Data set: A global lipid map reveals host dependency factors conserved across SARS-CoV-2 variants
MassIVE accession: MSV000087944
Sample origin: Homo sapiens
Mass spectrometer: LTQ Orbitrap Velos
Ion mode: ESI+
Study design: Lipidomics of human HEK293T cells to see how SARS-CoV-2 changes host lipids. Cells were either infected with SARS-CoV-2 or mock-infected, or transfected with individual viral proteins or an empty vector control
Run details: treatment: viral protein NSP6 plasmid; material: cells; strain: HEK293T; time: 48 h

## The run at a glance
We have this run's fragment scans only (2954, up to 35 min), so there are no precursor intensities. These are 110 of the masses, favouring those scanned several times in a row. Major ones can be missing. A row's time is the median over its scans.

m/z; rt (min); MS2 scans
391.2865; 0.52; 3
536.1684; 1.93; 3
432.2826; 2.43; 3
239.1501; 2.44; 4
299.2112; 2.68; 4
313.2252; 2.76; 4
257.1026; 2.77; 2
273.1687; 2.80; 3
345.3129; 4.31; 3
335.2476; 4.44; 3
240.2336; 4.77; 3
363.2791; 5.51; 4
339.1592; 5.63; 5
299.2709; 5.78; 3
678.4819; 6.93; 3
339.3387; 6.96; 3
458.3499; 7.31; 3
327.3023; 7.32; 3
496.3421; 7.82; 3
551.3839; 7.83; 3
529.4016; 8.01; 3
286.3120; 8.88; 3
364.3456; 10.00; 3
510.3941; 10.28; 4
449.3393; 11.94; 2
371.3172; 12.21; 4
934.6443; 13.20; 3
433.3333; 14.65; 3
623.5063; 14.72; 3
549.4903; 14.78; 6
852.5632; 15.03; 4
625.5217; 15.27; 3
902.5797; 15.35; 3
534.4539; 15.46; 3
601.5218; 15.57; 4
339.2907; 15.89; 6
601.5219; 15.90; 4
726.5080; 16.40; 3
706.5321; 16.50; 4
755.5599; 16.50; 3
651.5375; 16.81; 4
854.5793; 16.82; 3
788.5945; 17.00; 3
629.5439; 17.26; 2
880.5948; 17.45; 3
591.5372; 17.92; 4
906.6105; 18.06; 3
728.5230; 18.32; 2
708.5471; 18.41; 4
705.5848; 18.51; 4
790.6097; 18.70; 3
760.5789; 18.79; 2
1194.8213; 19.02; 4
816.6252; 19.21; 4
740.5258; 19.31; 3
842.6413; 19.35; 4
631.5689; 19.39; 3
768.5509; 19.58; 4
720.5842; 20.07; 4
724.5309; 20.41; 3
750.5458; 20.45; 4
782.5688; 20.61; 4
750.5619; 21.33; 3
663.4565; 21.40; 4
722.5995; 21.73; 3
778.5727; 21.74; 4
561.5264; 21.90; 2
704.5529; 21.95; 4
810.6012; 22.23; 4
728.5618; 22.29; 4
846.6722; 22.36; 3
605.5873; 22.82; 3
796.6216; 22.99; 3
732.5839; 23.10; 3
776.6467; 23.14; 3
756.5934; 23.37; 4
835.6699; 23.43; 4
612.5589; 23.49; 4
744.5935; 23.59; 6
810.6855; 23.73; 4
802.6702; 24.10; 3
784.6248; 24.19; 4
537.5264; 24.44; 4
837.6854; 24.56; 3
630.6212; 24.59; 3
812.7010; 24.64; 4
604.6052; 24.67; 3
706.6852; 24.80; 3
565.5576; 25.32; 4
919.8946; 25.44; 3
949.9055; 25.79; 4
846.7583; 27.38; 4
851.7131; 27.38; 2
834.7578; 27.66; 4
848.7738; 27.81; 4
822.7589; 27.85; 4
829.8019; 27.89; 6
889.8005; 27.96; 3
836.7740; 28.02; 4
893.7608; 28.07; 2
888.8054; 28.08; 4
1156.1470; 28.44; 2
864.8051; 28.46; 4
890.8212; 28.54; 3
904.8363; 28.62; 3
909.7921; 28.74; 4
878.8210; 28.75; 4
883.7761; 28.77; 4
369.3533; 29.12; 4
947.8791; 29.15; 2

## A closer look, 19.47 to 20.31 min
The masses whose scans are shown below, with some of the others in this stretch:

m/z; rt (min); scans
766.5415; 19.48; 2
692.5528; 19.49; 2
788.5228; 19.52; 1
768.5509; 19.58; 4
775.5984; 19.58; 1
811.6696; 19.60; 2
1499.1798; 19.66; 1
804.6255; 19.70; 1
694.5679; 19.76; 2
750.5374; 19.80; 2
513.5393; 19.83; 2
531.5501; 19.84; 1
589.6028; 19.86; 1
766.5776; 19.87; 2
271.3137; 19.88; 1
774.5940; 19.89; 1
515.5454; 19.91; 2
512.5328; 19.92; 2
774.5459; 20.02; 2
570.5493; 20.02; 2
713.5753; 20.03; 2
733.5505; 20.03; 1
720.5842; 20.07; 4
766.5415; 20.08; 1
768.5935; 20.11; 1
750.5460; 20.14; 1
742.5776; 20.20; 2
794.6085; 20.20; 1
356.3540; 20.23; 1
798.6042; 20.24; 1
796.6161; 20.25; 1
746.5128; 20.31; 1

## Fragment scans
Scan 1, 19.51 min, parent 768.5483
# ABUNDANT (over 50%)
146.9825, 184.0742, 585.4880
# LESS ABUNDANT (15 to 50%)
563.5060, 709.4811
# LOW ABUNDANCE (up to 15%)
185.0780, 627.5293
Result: Ion formula probably C43H77NO8P+. What was isolated is the M+2 isotope of that ion.

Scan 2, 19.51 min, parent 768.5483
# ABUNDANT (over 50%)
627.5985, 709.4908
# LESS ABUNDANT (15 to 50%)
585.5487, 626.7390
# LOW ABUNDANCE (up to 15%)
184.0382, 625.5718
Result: Probably PE 38:5, C43H76NO8P, as [M+H]+. What was isolated is the M+2 isotope of that ion.

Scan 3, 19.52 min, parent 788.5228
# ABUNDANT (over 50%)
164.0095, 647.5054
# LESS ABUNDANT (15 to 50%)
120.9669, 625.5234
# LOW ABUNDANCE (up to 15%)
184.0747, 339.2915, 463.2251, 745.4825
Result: Ion formula probably C43H76NNaO8P+. Likely class: Glycerophospholipids.
Annotated peaks: 164.0095 C2H8NNaO4P+ | 339.2915 C21H39O3+ | 463.2251 C23H37NaO6P+ | 625.5234 C41H69O4+ | 745.4825 C41H71NaO8P+ (loss of C2H5N)

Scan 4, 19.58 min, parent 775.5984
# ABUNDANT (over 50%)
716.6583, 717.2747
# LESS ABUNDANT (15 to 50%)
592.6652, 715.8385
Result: Ion formula probably C42H84N2O8P+. This scan alone may not settle the call. Much of the strong signal is not assigned to this ion.

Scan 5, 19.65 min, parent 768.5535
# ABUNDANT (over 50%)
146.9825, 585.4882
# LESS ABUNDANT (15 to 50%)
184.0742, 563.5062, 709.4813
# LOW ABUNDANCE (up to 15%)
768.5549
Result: Ion C41H80NNaO8P+, likely [M+Na]+ of C41H80NO8P; structure open. Likely class: Glycerophospholipids.
Annotated peaks: 146.9825 C2H5NaO4P+ | 563.5062 C36H67O4+ | 585.4882 C36H66NaO4+ | 709.4813 C38H71NaO8P+ (loss of C3H9N) | 768.5549 C41H80NNaO8P+ (precursor)

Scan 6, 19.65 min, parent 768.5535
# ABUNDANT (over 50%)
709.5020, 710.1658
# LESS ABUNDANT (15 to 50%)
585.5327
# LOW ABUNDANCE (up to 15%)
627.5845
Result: Ion formula probably C41H80NNaO8P+. This scan alone may not settle the call.

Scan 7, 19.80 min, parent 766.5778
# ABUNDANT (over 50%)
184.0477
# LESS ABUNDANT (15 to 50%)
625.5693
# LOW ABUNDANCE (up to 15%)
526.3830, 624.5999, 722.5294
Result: Ion formula probably C44H81NO7P+. This scan alone may not settle the call.

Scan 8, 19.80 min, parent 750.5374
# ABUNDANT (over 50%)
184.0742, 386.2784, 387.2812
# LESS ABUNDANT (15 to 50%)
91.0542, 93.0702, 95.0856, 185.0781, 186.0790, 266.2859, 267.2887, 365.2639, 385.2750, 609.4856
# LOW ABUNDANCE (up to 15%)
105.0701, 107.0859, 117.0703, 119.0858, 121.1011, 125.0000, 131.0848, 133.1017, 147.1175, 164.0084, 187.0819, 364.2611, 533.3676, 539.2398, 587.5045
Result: By mass alone: 147.1175 C11H15+, 133.1017 C10H13+, 119.0858 C9H11+, 117.0703 C9H9+, 107.0859 C8H11+, 105.0701 C8H9+, 95.0856 C7H11+, 93.0702 C7H9+, 91.0542 C7H7+. Commonly read as 91.0542 (benzyl or tropylium), though other structures fit.

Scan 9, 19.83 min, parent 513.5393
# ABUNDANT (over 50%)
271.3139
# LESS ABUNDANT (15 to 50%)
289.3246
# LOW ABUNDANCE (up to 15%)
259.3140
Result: Likely inorganic or metal-containing ion. This scan alone may not settle the call.

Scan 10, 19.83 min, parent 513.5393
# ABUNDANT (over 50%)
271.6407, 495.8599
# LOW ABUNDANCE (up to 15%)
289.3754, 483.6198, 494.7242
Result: Likely inorganic or metal-containing ion. This scan alone may not settle the call.

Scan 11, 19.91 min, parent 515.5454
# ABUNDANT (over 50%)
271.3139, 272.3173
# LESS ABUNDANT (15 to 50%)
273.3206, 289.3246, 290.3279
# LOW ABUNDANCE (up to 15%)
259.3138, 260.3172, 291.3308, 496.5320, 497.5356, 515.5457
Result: Likely inorganic or metal-containing ion. This scan alone may not settle the call.

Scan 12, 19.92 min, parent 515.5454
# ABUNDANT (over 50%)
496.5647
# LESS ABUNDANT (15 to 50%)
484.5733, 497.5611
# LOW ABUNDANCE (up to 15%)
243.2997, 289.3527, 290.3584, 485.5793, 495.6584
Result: Likely inorganic or metal-containing ion.

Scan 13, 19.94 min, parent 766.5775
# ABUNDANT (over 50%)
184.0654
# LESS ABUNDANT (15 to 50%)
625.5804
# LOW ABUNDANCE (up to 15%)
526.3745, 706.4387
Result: Probably PC 36:3, C44H82NO8P, as [M+H-H2O]+.

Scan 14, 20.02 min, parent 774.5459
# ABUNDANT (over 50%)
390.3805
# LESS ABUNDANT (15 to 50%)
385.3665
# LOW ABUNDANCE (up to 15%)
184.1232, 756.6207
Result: Ion formula probably C45H77NO7P+. This scan alone may not settle the call. Much of the strong signal is not assigned to this ion.

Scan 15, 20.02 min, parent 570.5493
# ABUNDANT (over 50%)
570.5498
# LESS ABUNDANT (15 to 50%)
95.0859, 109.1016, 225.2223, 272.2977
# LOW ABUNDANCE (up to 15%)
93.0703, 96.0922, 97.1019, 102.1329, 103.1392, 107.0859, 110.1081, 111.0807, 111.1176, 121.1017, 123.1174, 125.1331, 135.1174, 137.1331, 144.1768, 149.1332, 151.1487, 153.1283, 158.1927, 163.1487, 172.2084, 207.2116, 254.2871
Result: By mass alone: 163.1487 C12H19+, 153.1283 C10H17O+, 151.1487 C11H19+, 149.1332 C11H17+, 137.1331 C10H17+, 135.1174 C10H15+, 125.1331 C9H17+, 123.1174 C9H15+, 121.1017 C9H13+, 111.1176 C8H15+, 111.0807 C7H11O+, 109.1016 C8H13+, 107.0859 C8H11+, 97.1019 C7H13+, 95.0859 C7H11+, 93.0703 C7H9+.

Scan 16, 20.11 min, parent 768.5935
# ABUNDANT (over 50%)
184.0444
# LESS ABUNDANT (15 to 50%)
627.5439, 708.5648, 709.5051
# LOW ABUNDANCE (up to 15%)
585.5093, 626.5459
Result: Ion formula probably C44H83NO7P+.

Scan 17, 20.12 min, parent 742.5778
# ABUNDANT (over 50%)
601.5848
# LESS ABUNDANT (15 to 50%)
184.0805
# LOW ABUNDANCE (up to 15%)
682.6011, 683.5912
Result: Ion formula probably C42H81NO7P+. This scan alone may not settle the call.

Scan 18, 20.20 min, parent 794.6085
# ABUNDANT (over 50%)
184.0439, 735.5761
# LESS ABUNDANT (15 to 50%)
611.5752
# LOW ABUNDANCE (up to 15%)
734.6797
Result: Ion formula probably C46H85NO7P+. This scan alone may not settle the call.

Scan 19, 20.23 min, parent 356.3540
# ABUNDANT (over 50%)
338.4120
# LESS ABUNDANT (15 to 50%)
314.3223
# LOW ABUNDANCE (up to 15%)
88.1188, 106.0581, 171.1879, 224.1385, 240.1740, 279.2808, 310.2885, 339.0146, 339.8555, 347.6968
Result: The ion is C22H46NO2+. This scan alone may not settle the call. Much of the strong signal is not assigned to this ion.

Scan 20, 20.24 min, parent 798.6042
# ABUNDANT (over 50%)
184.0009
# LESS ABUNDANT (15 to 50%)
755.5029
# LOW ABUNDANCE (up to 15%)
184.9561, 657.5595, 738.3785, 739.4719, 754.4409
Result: Ion formula probably C45H85NO8P+.
Annotated peaks: 184.0009 C3H7NO6P+ | 657.5595 C39H78O5P+

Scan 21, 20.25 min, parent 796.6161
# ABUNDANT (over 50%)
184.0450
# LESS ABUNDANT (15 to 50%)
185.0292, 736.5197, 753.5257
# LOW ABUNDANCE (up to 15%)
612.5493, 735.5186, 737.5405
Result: A weak lead: PC 38:3, C46H86NO8P, [M+H-H2O]+. What was isolated is the M+2 isotope of that ion.

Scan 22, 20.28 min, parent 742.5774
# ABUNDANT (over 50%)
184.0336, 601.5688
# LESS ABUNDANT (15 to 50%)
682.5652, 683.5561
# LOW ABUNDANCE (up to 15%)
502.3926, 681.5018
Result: Ion formula probably C42H81NO7P+. This scan alone may not settle the call.

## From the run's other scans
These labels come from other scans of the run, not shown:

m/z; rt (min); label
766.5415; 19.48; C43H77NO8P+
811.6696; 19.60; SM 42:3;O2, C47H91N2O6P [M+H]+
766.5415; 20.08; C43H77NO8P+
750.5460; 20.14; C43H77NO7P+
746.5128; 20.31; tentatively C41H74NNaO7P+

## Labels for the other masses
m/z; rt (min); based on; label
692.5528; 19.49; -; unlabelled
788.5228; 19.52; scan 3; tentatively C43H76NNaO8P+
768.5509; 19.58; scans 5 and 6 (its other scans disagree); probably C41H80NO8P [M+Na]+
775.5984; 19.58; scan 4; tentatively C42H84N2O8P+ (the spectrum may be mixed)
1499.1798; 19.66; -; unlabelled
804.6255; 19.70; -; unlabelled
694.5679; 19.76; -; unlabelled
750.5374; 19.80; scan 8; unlabelled
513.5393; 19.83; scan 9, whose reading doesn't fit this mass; unlabelled
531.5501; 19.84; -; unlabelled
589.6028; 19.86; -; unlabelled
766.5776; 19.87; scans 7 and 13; likely PC 36:3, C44H82NO8P [M+H-H2O]+
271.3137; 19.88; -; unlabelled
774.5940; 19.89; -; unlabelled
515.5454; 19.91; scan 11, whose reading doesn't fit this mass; unlabelled
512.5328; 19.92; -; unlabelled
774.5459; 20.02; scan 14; tentatively C45H77NO7P+ (the spectrum may be mixed)
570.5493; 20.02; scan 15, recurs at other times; unlabelled (perhaps background, or a peak's tail)
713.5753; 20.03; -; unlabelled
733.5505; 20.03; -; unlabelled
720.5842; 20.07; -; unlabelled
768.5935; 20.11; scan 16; tentatively C44H83NO7P+
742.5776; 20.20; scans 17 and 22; tentatively C42H81NO7P+
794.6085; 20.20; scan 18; tentatively C46H85NO7P+
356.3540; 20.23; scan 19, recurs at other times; probably C22H46NO2+ (the spectrum may be mixed) (perhaps background, or a peak's tail)
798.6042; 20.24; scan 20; tentatively C45H85NO8P+
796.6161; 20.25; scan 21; perhaps an isotope peak of C46H85NO7P+